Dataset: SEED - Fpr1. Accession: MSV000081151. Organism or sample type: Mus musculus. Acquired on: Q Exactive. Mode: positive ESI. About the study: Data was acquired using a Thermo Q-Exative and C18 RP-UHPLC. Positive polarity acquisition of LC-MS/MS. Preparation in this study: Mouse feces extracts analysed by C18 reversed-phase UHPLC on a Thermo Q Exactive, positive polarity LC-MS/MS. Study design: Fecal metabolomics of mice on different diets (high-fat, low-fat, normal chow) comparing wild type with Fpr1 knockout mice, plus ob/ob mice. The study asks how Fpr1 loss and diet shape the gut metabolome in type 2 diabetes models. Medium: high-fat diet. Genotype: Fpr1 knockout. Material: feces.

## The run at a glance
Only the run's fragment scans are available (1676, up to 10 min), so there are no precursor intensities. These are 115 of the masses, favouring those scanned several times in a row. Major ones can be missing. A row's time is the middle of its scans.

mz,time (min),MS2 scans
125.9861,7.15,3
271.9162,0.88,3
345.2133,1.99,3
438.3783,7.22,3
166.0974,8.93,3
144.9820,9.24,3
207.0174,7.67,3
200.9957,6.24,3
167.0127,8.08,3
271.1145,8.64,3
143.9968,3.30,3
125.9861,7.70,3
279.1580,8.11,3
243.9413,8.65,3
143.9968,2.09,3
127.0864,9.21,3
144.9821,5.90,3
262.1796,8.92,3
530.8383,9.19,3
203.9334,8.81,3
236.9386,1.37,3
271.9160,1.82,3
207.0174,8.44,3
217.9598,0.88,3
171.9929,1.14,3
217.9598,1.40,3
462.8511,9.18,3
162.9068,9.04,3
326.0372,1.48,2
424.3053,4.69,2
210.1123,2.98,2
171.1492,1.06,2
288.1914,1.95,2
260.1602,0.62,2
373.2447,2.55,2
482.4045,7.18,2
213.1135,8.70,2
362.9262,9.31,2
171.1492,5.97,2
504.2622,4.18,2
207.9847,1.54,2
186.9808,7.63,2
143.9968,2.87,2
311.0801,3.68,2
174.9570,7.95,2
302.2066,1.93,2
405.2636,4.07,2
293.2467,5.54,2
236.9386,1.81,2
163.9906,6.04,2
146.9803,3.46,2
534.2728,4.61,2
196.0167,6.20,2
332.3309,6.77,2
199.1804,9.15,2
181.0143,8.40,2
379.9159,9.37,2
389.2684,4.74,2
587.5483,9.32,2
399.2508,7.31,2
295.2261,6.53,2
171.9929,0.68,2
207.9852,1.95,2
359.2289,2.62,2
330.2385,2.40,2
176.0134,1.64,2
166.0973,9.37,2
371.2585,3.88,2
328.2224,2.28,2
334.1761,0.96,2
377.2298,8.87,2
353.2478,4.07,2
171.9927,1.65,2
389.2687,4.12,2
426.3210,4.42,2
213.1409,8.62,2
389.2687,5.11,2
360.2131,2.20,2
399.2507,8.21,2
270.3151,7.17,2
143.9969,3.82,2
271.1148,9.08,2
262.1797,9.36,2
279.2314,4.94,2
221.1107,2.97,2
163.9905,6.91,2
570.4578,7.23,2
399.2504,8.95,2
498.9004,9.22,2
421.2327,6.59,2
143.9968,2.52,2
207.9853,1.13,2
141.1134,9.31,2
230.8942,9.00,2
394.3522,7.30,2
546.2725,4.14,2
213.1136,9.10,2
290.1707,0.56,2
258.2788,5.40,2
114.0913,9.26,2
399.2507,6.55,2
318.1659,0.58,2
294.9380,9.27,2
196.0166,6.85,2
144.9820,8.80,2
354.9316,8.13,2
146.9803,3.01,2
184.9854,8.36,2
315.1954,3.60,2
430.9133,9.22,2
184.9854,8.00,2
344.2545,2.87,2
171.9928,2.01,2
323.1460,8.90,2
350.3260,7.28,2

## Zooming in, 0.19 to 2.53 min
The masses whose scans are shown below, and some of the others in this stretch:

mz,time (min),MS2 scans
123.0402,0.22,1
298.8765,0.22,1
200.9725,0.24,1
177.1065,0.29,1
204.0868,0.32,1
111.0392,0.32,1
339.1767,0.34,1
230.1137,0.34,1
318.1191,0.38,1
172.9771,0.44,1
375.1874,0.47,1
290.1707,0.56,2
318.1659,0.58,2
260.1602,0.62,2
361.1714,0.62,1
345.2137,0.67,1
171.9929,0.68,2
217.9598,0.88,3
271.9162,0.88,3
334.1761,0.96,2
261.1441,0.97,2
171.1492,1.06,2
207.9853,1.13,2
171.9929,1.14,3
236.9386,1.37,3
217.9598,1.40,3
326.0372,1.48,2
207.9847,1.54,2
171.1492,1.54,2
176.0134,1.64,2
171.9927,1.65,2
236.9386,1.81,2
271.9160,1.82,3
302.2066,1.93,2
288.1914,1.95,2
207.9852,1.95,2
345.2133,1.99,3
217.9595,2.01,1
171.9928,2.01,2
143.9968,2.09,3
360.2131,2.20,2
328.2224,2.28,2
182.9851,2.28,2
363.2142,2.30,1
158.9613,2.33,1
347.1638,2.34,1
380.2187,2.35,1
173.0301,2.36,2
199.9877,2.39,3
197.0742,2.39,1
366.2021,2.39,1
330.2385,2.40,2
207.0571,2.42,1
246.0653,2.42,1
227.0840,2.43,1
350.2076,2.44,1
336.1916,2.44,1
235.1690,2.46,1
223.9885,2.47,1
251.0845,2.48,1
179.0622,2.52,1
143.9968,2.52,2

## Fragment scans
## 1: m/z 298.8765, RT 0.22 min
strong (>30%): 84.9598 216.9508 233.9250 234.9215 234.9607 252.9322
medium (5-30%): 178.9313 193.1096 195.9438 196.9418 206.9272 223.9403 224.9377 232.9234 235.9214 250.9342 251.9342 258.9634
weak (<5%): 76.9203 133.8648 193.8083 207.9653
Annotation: Likely inorganic or metal-containing ion. Estimated probability 0.65.

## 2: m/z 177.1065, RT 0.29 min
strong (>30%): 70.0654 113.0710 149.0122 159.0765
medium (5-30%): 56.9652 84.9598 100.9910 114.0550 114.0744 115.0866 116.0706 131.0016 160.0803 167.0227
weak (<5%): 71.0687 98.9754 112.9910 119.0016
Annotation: Composition C6H14N3O3+; not identified further. Estimated probability 0.98. Likely class: Carboxylic acids and derivatives. What was isolated is the M+1 isotope of that ion.

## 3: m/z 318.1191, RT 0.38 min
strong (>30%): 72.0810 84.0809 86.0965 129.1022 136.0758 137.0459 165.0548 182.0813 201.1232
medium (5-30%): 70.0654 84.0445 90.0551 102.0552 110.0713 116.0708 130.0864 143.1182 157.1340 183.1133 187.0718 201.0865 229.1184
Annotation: Tentative formulas, best first: C14H24NO3S2+ 0.19. By mass alone: 143.1182 C7H15N2O+, 137.0459 C5H5N4O+, 136.0758 C8H10NO+, 130.0864 C6H12NO2+, 129.1022 C6H13N2O+, 116.0708 C5H10NO2+, 110.0713 C5H8N3+, 102.0552 C4H8NO2+, 90.0551 C3H8NO2+, 86.0965 C5H12N+, 84.0809 C5H10N+, 84.0445 C4H6NO+, 72.0810 C4H10N+, 70.0654 C4H8N+.

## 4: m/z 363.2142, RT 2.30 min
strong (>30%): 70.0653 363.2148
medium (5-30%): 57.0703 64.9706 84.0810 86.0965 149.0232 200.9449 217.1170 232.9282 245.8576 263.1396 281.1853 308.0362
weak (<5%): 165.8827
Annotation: Best ion formula, uncertain: C16H32N3O4S+. What was isolated is the M+1 isotope of that ion. Estimated probability 0.50.

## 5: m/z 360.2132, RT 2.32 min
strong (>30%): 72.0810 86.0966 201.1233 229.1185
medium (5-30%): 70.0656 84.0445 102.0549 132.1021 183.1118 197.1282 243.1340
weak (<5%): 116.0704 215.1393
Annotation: Ion C16H30N3O6+, likely [M+H]+ of C16H29N3O6; structure open. Estimated probability 0.97.
Structure candidates for C16H29N3O6 [M+H]+, most likely first: Val-Glu-Ile, CCC(C)C(NC(=O)C(CCC(=O)O)NC(=O)C(N)C(C)C)C(=O)O, p=7%; Glu-Val-Ile, CCC(C)C(NC(=O)C(NC(=O)C(N)CCC(=O)O)C(C)C)C(=O)O, p=3%; something else, p=90%
Peak assignments: m/z 70.0656 C4H8N+; m/z 72.0810 C4H10N+; m/z 84.0445 C4H6NO+; m/z 86.0966 C5H12N+; m/z 102.0549 C4H8NO2+; m/z 116.0704 C5H10NO2+; m/z 132.1021 C6H14NO2+; m/z 197.1282 C10H17N2O2+; m/z 201.1233 C9H17N2O3+; m/z 215.1393 C10H19N2O3+; m/z 229.1185 C10H17N2O4+; m/z 243.1340 C11H19N2O4+

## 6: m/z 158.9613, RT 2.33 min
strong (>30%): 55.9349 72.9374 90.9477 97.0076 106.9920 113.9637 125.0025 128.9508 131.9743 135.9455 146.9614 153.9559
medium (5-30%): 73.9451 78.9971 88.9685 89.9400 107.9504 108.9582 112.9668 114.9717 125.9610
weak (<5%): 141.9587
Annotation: Likely salt cluster ion. Estimated probability 0.80.

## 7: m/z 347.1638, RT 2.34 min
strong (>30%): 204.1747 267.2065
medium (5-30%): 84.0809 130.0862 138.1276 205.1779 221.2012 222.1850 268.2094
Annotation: Tentative formulas, best first: C15H27N2O5S+ 0.54. If right, neutral C15H26N2O5S, [M+H]+. Assuming C15H27N2O5S+: assigned product ions: 267.2065 C15H27N2O2+, 222.1850 C14H24NO+, 221.2012 C14H25N2+, 204.1747 C14H22N+, 138.1276 C9H16N+, 130.0862 C6H12NO2+, 84.0809 C5H10N+. Precursor loses SO3 to 267.2065.

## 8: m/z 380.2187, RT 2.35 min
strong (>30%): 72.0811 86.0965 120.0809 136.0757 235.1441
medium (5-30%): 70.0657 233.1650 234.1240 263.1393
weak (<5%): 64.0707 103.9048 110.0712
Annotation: [M+H]+ of C19H29N3O5; a weak lead is Tyr-Val-Val, CC(C)C(NC(=O)C(NC(=O)C(N)Cc1ccc(O)cc1)C(C)C)C(=O)O or something close to it. Estimated probability 0.52.
Structure candidates for C19H29N3O5 [M+H]+, most likely first: Tyr-Val-Val, CC(C)C(NC(=O)C(NC(=O)C(N)Cc1ccc(O)cc1)C(C)C)C(=O)O, p=35%; something else, p=65%
Peak assignments: m/z 70.0657 C4H8N+; m/z 72.0811 C4H10N+; m/z 86.0965 C5H12N+; m/z 110.0712 C5H8N3+; m/z 120.0809 C8H10N+; m/z 136.0757 C8H10NO+; m/z 233.1650 C14H21N2O+; m/z 234.1240 C12H16N3O2+; m/z 235.1441 C13H19N2O2+; m/z 263.1393 C14H19N2O3+

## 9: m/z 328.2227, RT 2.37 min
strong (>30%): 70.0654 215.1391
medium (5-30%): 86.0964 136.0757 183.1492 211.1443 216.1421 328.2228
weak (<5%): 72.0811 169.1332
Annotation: [M+H]+ of C16H29N3O4; a weak lead is Ile-Pro-Val, CCC(C)C(N)C(=O)N1CCCC1C(=O)NC(C(=O)O)C(C)C or something close to it. Estimated probability 0.52.
Peak assignments: m/z 70.0654 C4H8N+; m/z 86.0964 C5H12N+; m/z 136.0757 C8H10NO+; m/z 183.1492 C10H19N2O+; m/z 211.1443 C11H19N2O2+; m/z 215.1391 C10H19N2O3+; m/z 328.2228 precursor

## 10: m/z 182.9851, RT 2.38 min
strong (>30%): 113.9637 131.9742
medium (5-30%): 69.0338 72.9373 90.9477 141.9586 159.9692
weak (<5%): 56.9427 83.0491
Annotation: Likely inorganic or metal-containing ion. Estimated probability 0.80.

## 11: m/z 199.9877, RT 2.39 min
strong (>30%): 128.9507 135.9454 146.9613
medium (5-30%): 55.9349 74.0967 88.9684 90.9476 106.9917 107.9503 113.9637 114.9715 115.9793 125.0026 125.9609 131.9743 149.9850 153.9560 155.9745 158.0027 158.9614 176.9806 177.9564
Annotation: Likely inorganic or metal-containing ion. Estimated probability 0.80.

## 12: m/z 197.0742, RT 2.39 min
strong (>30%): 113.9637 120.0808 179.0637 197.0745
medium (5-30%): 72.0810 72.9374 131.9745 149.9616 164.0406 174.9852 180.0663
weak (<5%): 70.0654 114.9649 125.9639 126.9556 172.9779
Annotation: Precursor loses H2O to 179.0637. By mass alone: 120.0808 C8H10N+, 72.0810 C4H10N+.

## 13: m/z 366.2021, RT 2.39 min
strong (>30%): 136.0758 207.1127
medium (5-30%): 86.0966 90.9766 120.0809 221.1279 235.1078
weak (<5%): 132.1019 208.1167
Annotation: [M+H]+ of C18H27N3O5; a weak lead is Tyr-Leu-Ala, CC(C)CC(NC(=O)C(N)Cc1ccc(O)cc1)C(=O)NC(C)C(=O)O or something close to it. Estimated probability 0.51.
Peak assignments: m/z 86.0966 C5H12N+; m/z 120.0809 C8H10N+; m/z 132.1019 C6H14NO2+; m/z 136.0758 C8H10NO+; m/z 207.1127 C11H15N2O2+; m/z 221.1279 C12H17N2O2+; m/z 235.1078 C12H15N2O3+

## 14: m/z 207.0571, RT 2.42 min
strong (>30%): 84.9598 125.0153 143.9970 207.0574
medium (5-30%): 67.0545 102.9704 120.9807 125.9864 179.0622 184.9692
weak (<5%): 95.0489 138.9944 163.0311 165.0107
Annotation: Composition C12H12ClO+; not identified further. This scan alone may not settle the call. Some main peaks are unassigned, so the spectrum may be mixed.

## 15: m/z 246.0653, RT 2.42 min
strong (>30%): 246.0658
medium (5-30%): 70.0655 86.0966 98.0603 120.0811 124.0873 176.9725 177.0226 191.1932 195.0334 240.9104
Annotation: Likely Norketamine, NC1(c2ccccc2Cl)CCCCC1=O (C12H14ClNO, [M+Na]+). Estimated probability 0.86. Likely class: Benzene and substituted derivatives. This ion alone may not settle the call.
Peak assignments: m/z 70.0655 C4H8N+; m/z 86.0966 C5H12N+; m/z 98.0603 C5H8NO+; m/z 120.0811 C8H10N+; m/z 246.0658 precursor

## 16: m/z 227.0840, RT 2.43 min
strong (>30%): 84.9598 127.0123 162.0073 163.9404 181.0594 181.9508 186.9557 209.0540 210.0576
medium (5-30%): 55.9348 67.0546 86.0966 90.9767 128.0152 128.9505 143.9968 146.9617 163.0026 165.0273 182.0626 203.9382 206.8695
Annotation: By mass alone: 86.0966 C5H12N+, 67.0546 C5H7+.

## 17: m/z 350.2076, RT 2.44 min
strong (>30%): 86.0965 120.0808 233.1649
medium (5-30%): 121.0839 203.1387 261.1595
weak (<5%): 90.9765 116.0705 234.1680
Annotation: [M+H]+ of C18H27N3O4; a weak lead is Phe-Ile-Ala, CCC(C)C(NC(=O)C(N)Cc1ccccc1)C(=O)NC(C)C(=O)O or something close to it. Estimated probability 0.52. Likely class: Polypeptides.
Structure candidates for C18H27N3O4 [M+H]+, most likely first: Phe-Ile-Ala, CCC(C)C(NC(=O)C(N)Cc1ccccc1)C(=O)NC(C)C(=O)O, p=7%; Leu-Phe-Ala, CC(C)CC(N)C(=O)NC(Cc1ccccc1)C(=O)NC(C)C(=O)O, p=6%; Ile-Phe-Ala, CCC(C)C(N)C(=O)NC(Cc1ccccc1)C(=O)NC(C)C(=O)O, p=4%; Phe-Ala-Ile, CCC(C)C(NC(=O)C(C)NC(=O)C(N)Cc1ccccc1)C(=O)O, p=3%; something else, p=80%
Peak assignments: m/z 86.0965 C5H12N+; m/z 116.0705 C5H10NO2+; m/z 120.0808 C8H10N+; m/z 203.1387 C9H19N2O3+; m/z 233.1649 C14H21N2O+; m/z 261.1595 C15H21N2O2+ (loss of C3H7NO2)

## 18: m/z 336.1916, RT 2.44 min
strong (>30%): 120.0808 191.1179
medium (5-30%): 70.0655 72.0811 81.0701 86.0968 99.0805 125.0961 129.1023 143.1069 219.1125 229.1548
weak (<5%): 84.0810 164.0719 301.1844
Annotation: [M+H]+ of C17H25N3O4; a weak lead is Ala-Phe-Val, CC(N)C(=O)NC(Cc1ccccc1)C(=O)NC(C(=O)O)C(C)C or something close to it. Estimated probability 0.52.
Peak assignments: m/z 70.0655 C4H8N+; m/z 72.0811 C4H10N+; m/z 81.0701 C6H9+; m/z 84.0810 C5H10N+; m/z 86.0968 C5H12N+; m/z 99.0805 C6H11O+; m/z 120.0808 C8H10N+; m/z 125.0961 C8H13O+; m/z 129.1023 C6H13N2O+; m/z 143.1069 C8H15O2+; m/z 191.1179 C11H15N2O+; m/z 219.1125 C12H15N2O2+; m/z 229.1548 C11H21N2O3+

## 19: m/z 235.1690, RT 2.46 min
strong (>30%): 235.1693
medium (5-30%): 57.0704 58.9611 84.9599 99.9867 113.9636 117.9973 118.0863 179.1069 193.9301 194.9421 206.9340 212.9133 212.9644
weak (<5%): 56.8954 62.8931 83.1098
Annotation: Likely 3,5-Ditert-butyl-4-hydroxybenzaldehyde, CC(C)(C)c1cc(C=O)cc(C(C)(C)C)c1O (C15H22O2, [M+H]+).

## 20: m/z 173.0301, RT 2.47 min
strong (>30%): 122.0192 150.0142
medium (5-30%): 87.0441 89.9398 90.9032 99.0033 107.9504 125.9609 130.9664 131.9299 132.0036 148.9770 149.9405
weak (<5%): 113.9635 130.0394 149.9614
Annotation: Likely inorganic or metal-containing ion. This scan alone may not settle the call. Estimated probability 0.78.

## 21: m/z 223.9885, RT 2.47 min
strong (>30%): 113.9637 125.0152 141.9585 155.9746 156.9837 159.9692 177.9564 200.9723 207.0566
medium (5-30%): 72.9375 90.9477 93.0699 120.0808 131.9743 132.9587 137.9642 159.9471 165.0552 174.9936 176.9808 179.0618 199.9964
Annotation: Likely inorganic or metal-containing ion. Estimated probability 0.80.

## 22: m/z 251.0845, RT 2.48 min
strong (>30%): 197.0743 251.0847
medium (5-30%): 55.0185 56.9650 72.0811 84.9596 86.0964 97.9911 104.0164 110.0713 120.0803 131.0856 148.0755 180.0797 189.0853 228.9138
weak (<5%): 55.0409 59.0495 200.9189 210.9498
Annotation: Composition C12H15N2O2S+; not identified further. This scan alone may not settle the call. Estimated probability 0.96.
Peak assignments: m/z 55.0185 C3H3O+; m/z 59.0495 C3H7O+; m/z 72.0811 C4H10N+; m/z 104.0164 C3H6NOS+; m/z 120.0803 C8H10N+; m/z 131.0856 C10H11+; m/z 148.0755 C9H10NO+; m/z 197.0743 C9H13N2OS+ (loss of C3H2O); m/z 251.0847 precursor

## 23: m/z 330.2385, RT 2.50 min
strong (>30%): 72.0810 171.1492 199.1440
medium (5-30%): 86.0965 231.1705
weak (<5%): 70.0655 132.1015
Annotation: Ion C16H32N3O4+, likely [M+H]+ of C16H31N3O4; structure open. Estimated probability 0.99.
Structure candidates for C16H31N3O4 [M+H]+, most likely first: Val-Val-Leu, CC(C)CC(NC(=O)C(NC(=O)C(N)C(C)C)C(C)C)C(=O)O, p=29%; Val-Val-Ile, CCC(C)C(NC(=O)C(NC(=O)C(N)C(C)C)C(C)C)C(=O)O, p=18%; something else, p=53%
Peak assignments: m/z 72.0810 C4H10N+; m/z 86.0965 C5H12N+; m/z 171.1492 C9H19N2O+; m/z 199.1440 C10H19N2O2+; m/z 231.1705 C11H23N2O3+ (loss of C5H9NO)

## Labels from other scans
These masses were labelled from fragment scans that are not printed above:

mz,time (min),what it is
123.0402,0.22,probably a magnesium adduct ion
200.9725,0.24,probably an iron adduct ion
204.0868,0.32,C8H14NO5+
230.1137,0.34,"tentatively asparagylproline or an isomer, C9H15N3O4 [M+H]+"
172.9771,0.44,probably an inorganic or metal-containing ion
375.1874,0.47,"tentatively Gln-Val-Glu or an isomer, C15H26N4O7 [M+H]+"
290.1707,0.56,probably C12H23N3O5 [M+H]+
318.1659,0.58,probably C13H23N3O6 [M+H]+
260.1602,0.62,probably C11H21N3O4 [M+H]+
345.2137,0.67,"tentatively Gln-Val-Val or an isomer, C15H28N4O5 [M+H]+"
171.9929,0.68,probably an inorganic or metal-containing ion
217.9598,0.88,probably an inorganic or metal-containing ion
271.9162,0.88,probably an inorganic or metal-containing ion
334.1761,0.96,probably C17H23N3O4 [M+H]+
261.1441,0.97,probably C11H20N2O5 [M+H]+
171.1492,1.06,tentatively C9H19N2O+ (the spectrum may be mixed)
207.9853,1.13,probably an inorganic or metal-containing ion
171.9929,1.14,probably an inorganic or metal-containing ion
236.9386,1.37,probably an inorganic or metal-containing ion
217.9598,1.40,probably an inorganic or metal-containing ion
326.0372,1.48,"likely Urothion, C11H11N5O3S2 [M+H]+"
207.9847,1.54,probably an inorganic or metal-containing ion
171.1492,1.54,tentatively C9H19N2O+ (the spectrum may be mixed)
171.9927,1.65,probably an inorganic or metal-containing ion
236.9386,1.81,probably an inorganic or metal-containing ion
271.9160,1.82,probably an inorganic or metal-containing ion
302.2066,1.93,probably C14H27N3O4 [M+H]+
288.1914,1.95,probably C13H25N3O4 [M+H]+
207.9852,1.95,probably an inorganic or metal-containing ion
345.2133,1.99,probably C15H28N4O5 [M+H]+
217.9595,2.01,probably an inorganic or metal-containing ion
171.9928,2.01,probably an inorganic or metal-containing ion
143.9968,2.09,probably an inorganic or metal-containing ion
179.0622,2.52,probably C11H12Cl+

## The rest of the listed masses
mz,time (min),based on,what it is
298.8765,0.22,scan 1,probably an inorganic or metal-containing ion
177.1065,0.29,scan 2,perhaps an isotope peak of C6H14N3O3+
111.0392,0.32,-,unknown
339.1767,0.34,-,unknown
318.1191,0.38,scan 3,unknown
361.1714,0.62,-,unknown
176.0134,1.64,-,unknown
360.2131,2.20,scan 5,probably C16H29N3O6 [M+H]+
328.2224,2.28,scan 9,"tentatively Ile-Pro-Val or an isomer, C16H29N3O4 [M+H]+"
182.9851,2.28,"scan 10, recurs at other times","probably an inorganic or metal-containing ion (perhaps background, or a peak's tail)"
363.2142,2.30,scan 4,perhaps an isotope peak of C16H32N3O4S+
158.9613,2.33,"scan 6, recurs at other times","probably a salt cluster ion (perhaps background, or a peak's tail)"
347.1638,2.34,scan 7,unknown
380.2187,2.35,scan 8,"tentatively Tyr-Val-Val or an isomer, C19H29N3O5 [M+H]+"
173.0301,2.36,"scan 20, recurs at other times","probably an inorganic or metal-containing ion (perhaps background, or a peak's tail)"
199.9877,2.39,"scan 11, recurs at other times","probably an inorganic or metal-containing ion (perhaps background, or a peak's tail)"
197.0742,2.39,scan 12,unknown
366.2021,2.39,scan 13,"tentatively Tyr-Leu-Ala or an isomer, C18H27N3O5 [M+H]+"
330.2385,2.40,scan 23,probably C16H31N3O4 [M+H]+
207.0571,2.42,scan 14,probably C12H12ClO+ (the spectrum may be mixed)
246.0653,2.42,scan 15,"likely Norketamine, C12H14ClNO [M+Na]+"
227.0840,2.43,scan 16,unknown
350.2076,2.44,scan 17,"tentatively Phe-Ile-Ala or an isomer, C18H27N3O4 [M+H]+"
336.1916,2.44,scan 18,"tentatively Ala-Phe-Val or an isomer, C17H25N3O4 [M+H]+"
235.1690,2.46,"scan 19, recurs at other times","likely 3,5-Ditert-butyl-4-hydroxybenzaldehyde, C15H22O2 [M+H]+, usually a lab contaminant (perhaps background, or a peak's tail)"
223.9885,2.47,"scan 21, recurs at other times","probably an inorganic or metal-containing ion (perhaps background, or a peak's tail)"
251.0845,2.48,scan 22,probably C12H15N2O2S+
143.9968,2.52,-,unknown